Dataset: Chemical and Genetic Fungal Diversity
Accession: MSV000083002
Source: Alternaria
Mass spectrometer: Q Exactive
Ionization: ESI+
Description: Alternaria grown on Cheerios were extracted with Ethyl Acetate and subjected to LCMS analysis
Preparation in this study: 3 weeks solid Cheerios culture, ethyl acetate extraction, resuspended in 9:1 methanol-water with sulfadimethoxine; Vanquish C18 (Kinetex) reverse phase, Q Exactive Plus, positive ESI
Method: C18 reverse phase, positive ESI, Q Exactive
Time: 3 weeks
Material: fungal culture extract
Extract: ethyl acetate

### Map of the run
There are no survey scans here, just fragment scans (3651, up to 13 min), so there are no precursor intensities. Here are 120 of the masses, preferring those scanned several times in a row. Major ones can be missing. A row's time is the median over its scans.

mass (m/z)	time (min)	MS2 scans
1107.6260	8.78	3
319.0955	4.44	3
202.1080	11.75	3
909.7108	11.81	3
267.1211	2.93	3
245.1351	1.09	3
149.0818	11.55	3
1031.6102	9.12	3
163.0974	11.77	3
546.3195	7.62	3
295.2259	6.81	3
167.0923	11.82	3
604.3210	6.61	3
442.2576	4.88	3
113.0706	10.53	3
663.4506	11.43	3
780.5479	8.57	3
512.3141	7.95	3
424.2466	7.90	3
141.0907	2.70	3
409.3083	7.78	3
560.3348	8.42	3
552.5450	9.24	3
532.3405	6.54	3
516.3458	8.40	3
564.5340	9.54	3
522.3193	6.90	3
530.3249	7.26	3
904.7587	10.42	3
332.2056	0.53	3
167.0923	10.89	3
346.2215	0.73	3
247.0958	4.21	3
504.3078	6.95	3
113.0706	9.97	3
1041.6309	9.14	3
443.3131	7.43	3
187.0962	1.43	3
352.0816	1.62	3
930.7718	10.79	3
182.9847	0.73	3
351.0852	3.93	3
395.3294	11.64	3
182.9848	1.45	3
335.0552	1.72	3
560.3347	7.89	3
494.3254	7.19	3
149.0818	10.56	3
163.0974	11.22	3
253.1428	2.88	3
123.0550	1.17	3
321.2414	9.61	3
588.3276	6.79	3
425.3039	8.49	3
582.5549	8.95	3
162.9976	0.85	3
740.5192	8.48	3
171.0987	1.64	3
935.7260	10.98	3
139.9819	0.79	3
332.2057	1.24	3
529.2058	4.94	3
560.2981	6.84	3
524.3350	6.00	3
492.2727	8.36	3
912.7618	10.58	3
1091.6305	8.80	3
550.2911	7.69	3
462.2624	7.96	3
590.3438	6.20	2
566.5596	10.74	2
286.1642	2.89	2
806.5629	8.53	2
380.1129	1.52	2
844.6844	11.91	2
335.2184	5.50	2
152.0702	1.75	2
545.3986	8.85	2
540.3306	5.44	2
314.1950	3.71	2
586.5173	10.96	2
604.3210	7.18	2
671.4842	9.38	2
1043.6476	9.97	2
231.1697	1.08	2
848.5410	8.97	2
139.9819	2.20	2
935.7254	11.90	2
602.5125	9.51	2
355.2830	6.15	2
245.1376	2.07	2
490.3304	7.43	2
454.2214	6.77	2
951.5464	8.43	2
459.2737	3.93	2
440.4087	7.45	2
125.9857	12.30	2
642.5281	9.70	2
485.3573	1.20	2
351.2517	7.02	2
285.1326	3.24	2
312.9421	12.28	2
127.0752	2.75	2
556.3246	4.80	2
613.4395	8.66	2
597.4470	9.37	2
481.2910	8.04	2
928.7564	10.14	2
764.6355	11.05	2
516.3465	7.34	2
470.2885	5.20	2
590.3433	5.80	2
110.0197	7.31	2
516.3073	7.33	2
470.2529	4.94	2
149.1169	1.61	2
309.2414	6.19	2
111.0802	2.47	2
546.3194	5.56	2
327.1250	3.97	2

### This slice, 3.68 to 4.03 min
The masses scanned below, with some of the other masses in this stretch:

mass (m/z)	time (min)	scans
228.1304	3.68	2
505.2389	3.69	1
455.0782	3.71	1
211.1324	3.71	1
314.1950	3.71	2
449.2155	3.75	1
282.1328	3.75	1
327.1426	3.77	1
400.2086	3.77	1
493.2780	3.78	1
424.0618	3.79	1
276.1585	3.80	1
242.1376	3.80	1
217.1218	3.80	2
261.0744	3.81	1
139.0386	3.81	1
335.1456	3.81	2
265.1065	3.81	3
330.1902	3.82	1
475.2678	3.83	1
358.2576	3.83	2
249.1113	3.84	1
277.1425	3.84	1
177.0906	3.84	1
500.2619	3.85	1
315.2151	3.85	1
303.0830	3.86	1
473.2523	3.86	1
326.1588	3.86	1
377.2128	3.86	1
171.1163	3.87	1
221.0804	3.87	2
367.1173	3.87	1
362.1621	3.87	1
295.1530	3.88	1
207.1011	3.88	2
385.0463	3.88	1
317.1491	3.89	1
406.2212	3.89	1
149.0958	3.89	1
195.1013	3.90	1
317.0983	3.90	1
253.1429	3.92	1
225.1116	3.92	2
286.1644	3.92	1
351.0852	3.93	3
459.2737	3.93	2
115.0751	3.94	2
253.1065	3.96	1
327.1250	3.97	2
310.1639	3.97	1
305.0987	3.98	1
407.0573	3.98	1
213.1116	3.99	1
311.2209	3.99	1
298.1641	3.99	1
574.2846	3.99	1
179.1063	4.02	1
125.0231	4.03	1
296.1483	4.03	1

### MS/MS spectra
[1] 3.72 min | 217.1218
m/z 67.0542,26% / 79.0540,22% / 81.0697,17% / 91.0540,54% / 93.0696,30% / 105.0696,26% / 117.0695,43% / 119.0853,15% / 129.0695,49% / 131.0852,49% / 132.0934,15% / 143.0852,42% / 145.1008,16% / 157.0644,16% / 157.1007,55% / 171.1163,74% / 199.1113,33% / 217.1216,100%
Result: Ion formula C14H17O2+; adduct and structure open.
Peaks: 217.1216 precursor; 199.1113 C14H15O+; 171.1163 C13H15+; 157.1007 C12H13+; 157.0644 C11H9O+; 145.1008 C11H13+; 143.0852 C11H11+; 132.0934 C10H12+•; 131.0852 C10H11+; 129.0695 C10H9+; 119.0853 C9H11+; 117.0695 C9H9+; 105.0696 C8H9+; 93.0696 C7H9+; 91.0540 C7H7+; 81.0697 C6H9+; 79.0540 C6H7+; 67.0542 C5H7+

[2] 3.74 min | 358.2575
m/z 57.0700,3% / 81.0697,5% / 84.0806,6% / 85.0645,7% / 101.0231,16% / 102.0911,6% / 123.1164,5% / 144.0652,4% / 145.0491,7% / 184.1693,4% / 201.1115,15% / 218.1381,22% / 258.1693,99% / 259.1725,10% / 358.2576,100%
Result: Ion C19H36NO5+, likely [M+H]+ of C19H35NO5; structure open.
Possible structures for C19H35NO5 [M+H]+ (probability): 0.20 CCCCOC(=O)CCC(=O)OCCN1C(C)(C)CC(O)CC1(C)C (in silico); 0.03 CC(C)COC(=O)CCC(=O)OCCN1C(C)(C)CC(O)CC1(C)C (in silico); 0.77 none of these
Peaks: 358.2576 precursor; 258.1693 C13H24NO4+; 218.1381 C10H20NO4+; 201.1115 C10H17O4+; 145.0491 C6H9O4+; 144.0652 C6H10NO3+; 123.1164 C9H15+; 102.0911 C5H12NO+; 101.0231 C4H5O3+; 85.0645 C5H9O+; 84.0806 C5H10N+; 81.0697 C6H9+

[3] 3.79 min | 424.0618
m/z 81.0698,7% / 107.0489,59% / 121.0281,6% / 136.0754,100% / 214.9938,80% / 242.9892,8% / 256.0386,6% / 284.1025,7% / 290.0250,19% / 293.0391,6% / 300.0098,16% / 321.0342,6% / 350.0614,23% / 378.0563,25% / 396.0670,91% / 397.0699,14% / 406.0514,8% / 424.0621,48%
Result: Ion C17H18N3O6S2+, likely [M+H]+ of C17H17N3O6S2; structure open.
Peaks: 424.0621 precursor; 406.0514 C17H16N3O5S2+; 396.0670 C16H18N3O5S2+; 378.0563 C16H16N3O4S2+; 350.0614 C15H16N3O3S2+; 321.0342 C14H13N2O3S2+; 300.0098 C10H10N3O4S2+; 290.0250 C9H12N3O4S2+; 284.1025 C15H14N3O3+; 256.0386 C9H10N3O4S+; 136.0754 C8H10NO+; 121.0281 C7H5O2+; 107.0489 C7H7O+; 81.0698 C6H9+

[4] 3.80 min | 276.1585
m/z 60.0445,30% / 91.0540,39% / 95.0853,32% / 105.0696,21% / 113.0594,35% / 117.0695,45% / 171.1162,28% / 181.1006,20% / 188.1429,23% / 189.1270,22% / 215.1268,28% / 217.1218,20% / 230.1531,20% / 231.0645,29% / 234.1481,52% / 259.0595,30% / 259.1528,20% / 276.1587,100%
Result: Ion formula C16H22NO3+; adduct and structure open.
Peaks: 276.1587 precursor; 234.1481 C14H20NO2+; 230.1531 C15H20NO+; 217.1218 C14H17O2+; 189.1270 C13H17O+; 188.1429 C13H18N+; 181.1006 C14H13+; 171.1162 C13H15+; 117.0695 C9H9+; 113.0594 C6H9O2+; 105.0696 C8H9+; 95.0853 C7H11+; 91.0540 C7H7+; 60.0445 C2H6NO+

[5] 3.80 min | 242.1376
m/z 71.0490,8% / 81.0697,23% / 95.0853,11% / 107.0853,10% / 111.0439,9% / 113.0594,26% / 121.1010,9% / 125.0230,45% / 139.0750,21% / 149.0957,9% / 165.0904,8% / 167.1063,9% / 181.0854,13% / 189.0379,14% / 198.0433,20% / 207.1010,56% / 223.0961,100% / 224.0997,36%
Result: Best ion formula, uncertain: C12H20NO4+.
Peaks: 207.1010 C12H15O3+; 181.0854 C10H13O3+; 167.1063 C10H15O2+; 165.0904 C10H13O2+; 149.0957 C10H13O+; 139.0750 C8H11O2+; 125.0230 C6H5O3+; 113.0594 C6H9O2+; 111.0439 C6H7O2+; 107.0853 C8H11+; 95.0853 C7H11+; 81.0697 C6H9+; 71.0490 C4H7O+

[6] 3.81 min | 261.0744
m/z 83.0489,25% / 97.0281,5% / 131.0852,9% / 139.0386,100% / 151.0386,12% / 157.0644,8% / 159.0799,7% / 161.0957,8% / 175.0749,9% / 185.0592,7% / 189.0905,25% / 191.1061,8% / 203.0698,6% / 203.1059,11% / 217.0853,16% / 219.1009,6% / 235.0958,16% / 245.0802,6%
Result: Best ion formula, uncertain: C14H13O5+.
Peaks: 217.0853 C13H13O3+; 203.0698 C12H11O3+; 189.0905 C12H13O2+; 185.0592 C12H9O2+; 175.0749 C11H11O2+; 161.0957 C11H13O+; 159.0799 C11H11O+; 157.0644 C11H9O+; 151.0386 C8H7O3+; 139.0386 C7H7O3+; 131.0852 C10H11+; 97.0281 C5H5O2+; 83.0489 C5H7O+

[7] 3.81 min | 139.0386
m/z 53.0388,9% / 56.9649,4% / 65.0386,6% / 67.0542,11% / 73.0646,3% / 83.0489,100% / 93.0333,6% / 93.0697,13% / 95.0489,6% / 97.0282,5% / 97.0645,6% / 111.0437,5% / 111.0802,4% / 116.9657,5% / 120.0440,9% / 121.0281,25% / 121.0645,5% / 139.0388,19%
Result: Ion formula C7H7O3+; adduct and structure open. May be an in-source fragment.
Peaks: 139.0388 precursor; 121.0281 C7H5O2+; 111.0437 C6H7O2+; 97.0282 C5H5O2+; 95.0489 C6H7O+; 93.0333 C6H5O+; 83.0489 C5H7O+; 67.0542 C5H7+; 65.0386 C5H5+; 53.0388 C4H5+

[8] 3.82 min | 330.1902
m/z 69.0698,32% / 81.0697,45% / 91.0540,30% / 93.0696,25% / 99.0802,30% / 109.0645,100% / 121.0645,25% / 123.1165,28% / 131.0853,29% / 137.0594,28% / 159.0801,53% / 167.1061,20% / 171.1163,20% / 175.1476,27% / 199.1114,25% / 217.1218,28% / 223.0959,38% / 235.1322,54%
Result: Best ion formula, uncertain: C16H28NO6+.
Peaks: 235.1322 C14H19O3+; 217.1218 C14H17O2+; 199.1114 C14H15O+; 175.1476 C13H19+; 171.1163 C13H15+; 167.1061 C10H15O2+; 159.0801 C11H11O+; 137.0594 C8H9O2+; 131.0853 C10H11+; 123.1165 C9H15+; 121.0645 C8H9O+; 109.0645 C7H9O+; 99.0802 C6H11O+; 93.0696 C7H9+; 91.0540 C7H7+; 81.0697 C6H9+; 69.0698 C5H9+

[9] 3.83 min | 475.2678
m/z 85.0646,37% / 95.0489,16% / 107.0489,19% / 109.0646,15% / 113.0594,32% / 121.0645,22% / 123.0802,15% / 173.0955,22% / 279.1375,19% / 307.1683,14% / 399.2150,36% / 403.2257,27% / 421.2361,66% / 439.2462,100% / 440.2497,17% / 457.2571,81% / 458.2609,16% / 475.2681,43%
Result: Ion formula C27H39O7+; adduct and structure open.
Peaks: 475.2681 precursor; 457.2571 C27H37O6+; 439.2462 C27H35O5+; 421.2361 C27H33O4+; 403.2257 C27H31O3+; 399.2150 C24H31O5+; 173.0955 C12H13O+; 123.0802 C8H11O+; 121.0645 C8H9O+; 113.0594 C6H9O2+; 109.0646 C7H9O+; 107.0489 C7H7O+; 95.0489 C6H7O+; 85.0646 C5H9O+

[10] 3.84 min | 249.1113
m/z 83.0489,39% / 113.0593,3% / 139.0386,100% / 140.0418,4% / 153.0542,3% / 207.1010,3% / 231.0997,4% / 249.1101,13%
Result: Ion formula C14H17O4+; adduct and structure open. May be an in-source fragment.
Peaks: 249.1101 precursor; 139.0386 C7H7O3+; 83.0489 C5H7O+

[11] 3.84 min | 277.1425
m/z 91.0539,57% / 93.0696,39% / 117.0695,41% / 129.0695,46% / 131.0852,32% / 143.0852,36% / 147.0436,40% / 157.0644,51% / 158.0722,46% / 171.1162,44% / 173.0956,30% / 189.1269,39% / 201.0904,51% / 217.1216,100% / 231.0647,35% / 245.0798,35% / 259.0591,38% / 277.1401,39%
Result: Ion formula C16H21O4+; adduct and structure open.
Peaks: 277.1401 precursor; 217.1216 C14H17O2+; 201.0904 C13H13O2+; 189.1269 C13H17O+; 173.0956 C12H13O+; 171.1162 C13H15+; 158.0722 C11H10O+•; 157.0644 C11H9O+; 147.0436 C9H7O2+; 143.0852 C11H11+; 131.0852 C10H11+; 129.0695 C10H9+; 117.0695 C9H9+; 93.0696 C7H9+; 91.0539 C7H7+

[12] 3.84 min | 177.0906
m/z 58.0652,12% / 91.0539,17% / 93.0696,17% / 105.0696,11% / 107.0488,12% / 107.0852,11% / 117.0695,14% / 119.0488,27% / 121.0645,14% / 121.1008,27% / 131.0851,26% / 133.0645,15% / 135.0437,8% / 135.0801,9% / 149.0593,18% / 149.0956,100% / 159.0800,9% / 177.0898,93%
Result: Ion formula C11H13O2+; adduct and structure open.
Peaks: 177.0898 precursor; 159.0800 C11H11O+; 149.0956 C10H13O+; 149.0593 C9H9O2+; 135.0801 C9H11O+; 135.0437 C8H7O2+; 133.0645 C9H9O+; 131.0851 C10H11+; 121.0645 C8H9O+; 119.0488 C8H7O+; 117.0695 C9H9+; 107.0852 C8H11+; 107.0488 C7H7O+; 105.0696 C8H9+; 93.0696 C7H9+; 91.0539 C7H7+

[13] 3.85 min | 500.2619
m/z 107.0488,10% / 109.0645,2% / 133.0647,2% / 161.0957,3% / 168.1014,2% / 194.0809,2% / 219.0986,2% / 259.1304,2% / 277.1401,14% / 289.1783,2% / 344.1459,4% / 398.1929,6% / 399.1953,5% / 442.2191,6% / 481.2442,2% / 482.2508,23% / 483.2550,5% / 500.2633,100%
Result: Precursor loses H2O to 482.2508. By mass alone: 109.0645 C7H9O+, 107.0488 C7H7O+. Candidate ion formulas, none certain: C26H39NNaO7+, score 0.28. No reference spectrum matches.

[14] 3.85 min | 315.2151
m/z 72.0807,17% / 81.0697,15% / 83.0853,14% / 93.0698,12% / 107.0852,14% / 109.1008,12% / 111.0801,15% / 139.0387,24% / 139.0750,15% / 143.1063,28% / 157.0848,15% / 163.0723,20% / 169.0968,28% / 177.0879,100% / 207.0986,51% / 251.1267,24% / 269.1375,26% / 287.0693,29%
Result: Best ion formula, uncertain: C17H31O5+. This spectrum alone may not be enough to confirm it.

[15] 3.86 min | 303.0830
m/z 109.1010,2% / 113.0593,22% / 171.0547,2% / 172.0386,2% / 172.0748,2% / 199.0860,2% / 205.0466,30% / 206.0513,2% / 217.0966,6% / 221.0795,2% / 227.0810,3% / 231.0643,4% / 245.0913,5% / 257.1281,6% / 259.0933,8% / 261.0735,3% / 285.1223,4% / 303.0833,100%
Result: Ion C14H16NaO6+, likely [M+Na]+ of C14H16O6; structure open.
Peaks: 303.0833 precursor; 261.0735 C12H14NaO5+; 259.0933 C13H16NaO4+; 231.0643 C13H11O4+; 221.0795 C12H13O4+; 205.0466 C9H10NaO4+; 113.0593 C6H9O2+; 109.1010 C8H13+

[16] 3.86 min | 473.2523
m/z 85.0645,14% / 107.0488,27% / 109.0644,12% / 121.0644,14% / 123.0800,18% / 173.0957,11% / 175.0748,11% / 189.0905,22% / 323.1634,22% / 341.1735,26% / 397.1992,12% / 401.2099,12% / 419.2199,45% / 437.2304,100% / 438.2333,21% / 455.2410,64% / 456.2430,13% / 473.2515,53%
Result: Ion formula C27H37O7+; adduct and structure open.
Peaks: 473.2515 precursor; 455.2410 C27H35O6+; 437.2304 C27H33O5+; 419.2199 C27H31O4+; 401.2099 C27H29O3+; 397.1992 C24H29O5+; 341.1735 C21H25O4+; 323.1634 C21H23O3+; 189.0905 C12H13O2+; 175.0748 C11H11O2+; 173.0957 C12H13O+; 123.0800 C8H11O+; 121.0644 C8H9O+; 109.0644 C7H9O+; 107.0488 C7H7O+; 85.0645 C5H9O+

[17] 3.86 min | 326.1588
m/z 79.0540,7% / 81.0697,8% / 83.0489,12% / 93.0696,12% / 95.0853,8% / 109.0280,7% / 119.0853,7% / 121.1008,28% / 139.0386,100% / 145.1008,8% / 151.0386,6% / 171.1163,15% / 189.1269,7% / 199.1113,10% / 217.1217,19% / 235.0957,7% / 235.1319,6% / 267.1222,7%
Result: Ion C16H24NO6+, likely [M+NH4]+ of C16H20O6; structure open.
Peaks: 267.1222 C14H19O5+; 235.1319 C14H19O3+; 235.0957 C13H15O4+; 217.1217 C14H17O2+; 199.1113 C14H15O+; 189.1269 C13H17O+; 171.1163 C13H15+; 151.0386 C8H7O3+; 145.1008 C11H13+; 139.0386 C7H7O3+; 119.0853 C9H11+; 109.0280 C6H5O2+; 95.0853 C7H11+; 93.0696 C7H9+; 83.0489 C5H7O+; 81.0697 C6H9+; 79.0540 C6H7+

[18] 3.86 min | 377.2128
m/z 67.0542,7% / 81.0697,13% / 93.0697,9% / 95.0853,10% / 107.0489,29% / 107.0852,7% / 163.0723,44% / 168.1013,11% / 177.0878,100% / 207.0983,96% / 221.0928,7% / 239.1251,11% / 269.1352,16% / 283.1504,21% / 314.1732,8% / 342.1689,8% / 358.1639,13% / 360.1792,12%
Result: [M+H]+ of C14H28N6O6; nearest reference COCN(CO)c1nc(N(COC)COC)nc(N(COC)COC)n1, or a close isomer.
Peaks: 283.1504 C11H19N6O3+; 239.1251 C11H17N3O3+•; 207.0983 C8H11N6O+; 177.0878 C7H9N6+; 163.0723 C6H7N6+; 107.0852 C8H11+; 95.0853 C7H11+; 93.0697 C7H9+; 81.0697 C6H9+

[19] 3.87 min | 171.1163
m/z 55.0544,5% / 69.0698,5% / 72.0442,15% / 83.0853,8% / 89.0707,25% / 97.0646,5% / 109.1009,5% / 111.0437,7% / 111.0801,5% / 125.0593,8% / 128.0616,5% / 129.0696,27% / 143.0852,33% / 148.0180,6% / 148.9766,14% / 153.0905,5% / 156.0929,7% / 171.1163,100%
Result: Ion formula C13H15+; adduct and structure open. This scan alone may not settle the call.

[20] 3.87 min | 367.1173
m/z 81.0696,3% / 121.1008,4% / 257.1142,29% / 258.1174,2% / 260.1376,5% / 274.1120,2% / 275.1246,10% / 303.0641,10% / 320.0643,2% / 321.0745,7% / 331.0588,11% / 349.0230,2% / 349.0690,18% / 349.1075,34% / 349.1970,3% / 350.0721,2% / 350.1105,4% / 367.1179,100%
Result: Ion formula C21H19O6+; adduct and structure open. This scan alone may not settle the call.

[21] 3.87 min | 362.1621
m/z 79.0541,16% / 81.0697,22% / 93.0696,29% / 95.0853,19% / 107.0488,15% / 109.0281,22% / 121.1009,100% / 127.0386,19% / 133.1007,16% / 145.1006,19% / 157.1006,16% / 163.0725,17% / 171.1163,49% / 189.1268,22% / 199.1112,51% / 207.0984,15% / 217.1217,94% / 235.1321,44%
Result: Candidate ion formulas, none certain: C16H28NO6S+, score 0.80. If C16H28NO6S+: peaks explained: 235.1321 C14H19O3+, 217.1217 C14H17O2+, 199.1112 C14H15O+, 189.1268 C13H17O+, 171.1163 C13H15+, 157.1006 C12H13+, 145.1006 C11H13+, 127.0386 C6H7O3+, 109.0281 C6H5O2+, 107.0488 C7H7O+, 95.0853 C7H11+, 93.0696 C7H9+, 81.0697 C6H9+, 79.0541 C6H7+. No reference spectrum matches.

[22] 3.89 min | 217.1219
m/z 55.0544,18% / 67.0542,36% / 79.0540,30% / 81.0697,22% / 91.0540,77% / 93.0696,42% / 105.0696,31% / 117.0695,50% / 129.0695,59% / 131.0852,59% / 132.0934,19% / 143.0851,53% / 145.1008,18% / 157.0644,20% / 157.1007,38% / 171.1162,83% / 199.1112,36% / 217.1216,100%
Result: Ion formula C14H17O2+; adduct and structure open.
Peaks: 217.1216 precursor; 199.1112 C14H15O+; 171.1162 C13H15+; 157.1007 C12H13+; 157.0644 C11H9O+; 145.1008 C11H13+; 143.0851 C11H11+; 132.0934 C10H12+•; 131.0852 C10H11+; 129.0695 C10H9+; 117.0695 C9H9+; 105.0696 C8H9+; 93.0696 C7H9+; 91.0540 C7H7+; 81.0697 C6H9+; 79.0540 C6H7+; 67.0542 C5H7+; 55.0544 C4H7+

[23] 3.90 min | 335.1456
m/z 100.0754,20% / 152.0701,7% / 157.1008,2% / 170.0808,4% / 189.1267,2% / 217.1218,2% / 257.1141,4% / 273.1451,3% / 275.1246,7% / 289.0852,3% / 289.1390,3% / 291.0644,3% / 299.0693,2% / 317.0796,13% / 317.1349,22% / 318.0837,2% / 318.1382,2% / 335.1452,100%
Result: Best ion formula, uncertain: C16H24NaO6+.

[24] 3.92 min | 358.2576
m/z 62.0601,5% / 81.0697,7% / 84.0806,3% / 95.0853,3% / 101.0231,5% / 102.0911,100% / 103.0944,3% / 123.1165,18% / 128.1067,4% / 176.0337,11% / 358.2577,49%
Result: Best ion formula, uncertain: C19H36NO5+.
Possible structures for C19H35NO5 [M+H]+ (probability): 0.12 CCCCOC(=O)CCC(=O)OC1CC(C)(C)N(CCO)C(C)(C)C1 (in silico); 0.88 none of these
Peaks: 358.2577 precursor; 128.1067 C7H14NO+; 123.1165 C9H15+; 102.0911 C5H12NO+; 101.0231 C4H5O3+; 81.0697 C6H9+; 62.0601 C2H8NO+

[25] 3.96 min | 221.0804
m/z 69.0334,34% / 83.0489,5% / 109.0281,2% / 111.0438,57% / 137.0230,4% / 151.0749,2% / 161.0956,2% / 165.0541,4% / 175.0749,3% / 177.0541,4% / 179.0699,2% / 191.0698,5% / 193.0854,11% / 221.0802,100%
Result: Ion formula C12H13O4+; adduct and structure open.
Peaks: 221.0802 precursor; 193.0854 C11H13O3+; 191.0698 C11H11O3+; 177.0541 C10H9O3+; 175.0749 C11H11O2+; 165.0541 C9H9O3+; 137.0230 C7H5O3+; 111.0438 C6H7O2+; 83.0489 C5H7O+; 69.0334 C4H5O+

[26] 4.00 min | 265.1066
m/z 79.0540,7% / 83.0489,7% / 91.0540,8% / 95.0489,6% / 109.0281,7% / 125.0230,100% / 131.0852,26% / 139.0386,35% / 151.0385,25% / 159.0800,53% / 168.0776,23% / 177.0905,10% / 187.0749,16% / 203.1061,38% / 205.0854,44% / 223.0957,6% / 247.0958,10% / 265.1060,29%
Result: Ion formula C14H17O5+; adduct and structure open.
Peaks: 265.1060 precursor; 247.0958 C14H15O4+; 223.0957 C12H15O4+; 205.0854 C12H13O3+; 203.1061 C13H15O2+; 187.0749 C12H11O2+; 177.0905 C11H13O2+; 168.0776 C9H12O3+•; 159.0800 C11H11O+; 151.0385 C8H7O3+; 139.0386 C7H7O3+; 131.0852 C10H11+; 125.0230 C6H5O3+; 109.0281 C6H5O2+; 95.0489 C6H7O+; 91.0540 C7H7+; 83.0489 C5H7O+; 79.0540 C6H7+

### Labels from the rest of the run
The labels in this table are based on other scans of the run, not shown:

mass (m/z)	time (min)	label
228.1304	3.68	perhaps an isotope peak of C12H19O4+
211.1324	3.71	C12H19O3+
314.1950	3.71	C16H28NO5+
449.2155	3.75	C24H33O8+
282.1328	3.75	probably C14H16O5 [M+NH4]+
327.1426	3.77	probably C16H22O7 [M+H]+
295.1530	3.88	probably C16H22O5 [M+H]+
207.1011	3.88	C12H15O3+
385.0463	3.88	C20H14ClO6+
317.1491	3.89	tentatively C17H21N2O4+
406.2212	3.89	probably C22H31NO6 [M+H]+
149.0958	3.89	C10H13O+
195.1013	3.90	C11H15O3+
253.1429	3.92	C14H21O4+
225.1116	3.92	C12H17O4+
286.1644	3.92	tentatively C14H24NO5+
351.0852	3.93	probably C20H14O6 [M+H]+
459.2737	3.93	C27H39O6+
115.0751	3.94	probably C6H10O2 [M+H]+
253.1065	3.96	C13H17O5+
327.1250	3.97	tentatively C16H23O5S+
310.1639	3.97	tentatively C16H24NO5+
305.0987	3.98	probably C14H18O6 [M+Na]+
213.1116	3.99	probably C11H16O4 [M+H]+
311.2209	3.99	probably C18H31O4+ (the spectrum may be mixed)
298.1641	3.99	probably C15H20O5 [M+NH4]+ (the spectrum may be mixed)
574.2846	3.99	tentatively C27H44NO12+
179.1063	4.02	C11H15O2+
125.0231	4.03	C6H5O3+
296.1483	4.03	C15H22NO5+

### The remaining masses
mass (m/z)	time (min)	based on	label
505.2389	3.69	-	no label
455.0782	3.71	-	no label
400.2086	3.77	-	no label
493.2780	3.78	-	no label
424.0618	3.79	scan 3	probably C17H17N3O6S2 [M+H]+
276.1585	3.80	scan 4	C16H22NO3+
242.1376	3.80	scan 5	tentatively C12H20NO4+
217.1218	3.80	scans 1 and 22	C14H17O2+
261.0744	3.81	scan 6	tentatively C14H13O5+
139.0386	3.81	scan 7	C7H7O3+
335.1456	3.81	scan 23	tentatively C16H24NaO6+
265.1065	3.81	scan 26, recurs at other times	C14H17O5+ (perhaps background, or a peak's tail)
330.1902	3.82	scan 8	tentatively C16H28NO6+
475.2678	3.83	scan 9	C27H39O7+
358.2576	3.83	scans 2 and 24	probably C19H35NO5 [M+H]+
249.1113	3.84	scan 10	C14H17O4+
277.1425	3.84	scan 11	C16H21O4+
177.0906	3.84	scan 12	C11H13O2+
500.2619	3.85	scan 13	no label
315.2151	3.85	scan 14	tentatively C17H31O5+
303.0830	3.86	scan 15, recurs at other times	probably C14H16O6 [M+Na]+ (perhaps background, or a peak's tail)
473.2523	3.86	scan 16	C27H37O7+
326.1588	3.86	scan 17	probably C16H20O6 [M+NH4]+
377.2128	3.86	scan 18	tentatively COCN(CO)c1nc(N(COC)COC)nc(N(COC)COC)n1 or an isomer, C14H28N6O6 [M+H]+, usually a lab contaminant
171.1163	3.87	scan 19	probably C13H15+
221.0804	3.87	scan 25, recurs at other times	C12H13O4+ (perhaps background, or a peak's tail)
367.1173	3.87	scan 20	probably C21H19O6+
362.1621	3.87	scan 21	no label
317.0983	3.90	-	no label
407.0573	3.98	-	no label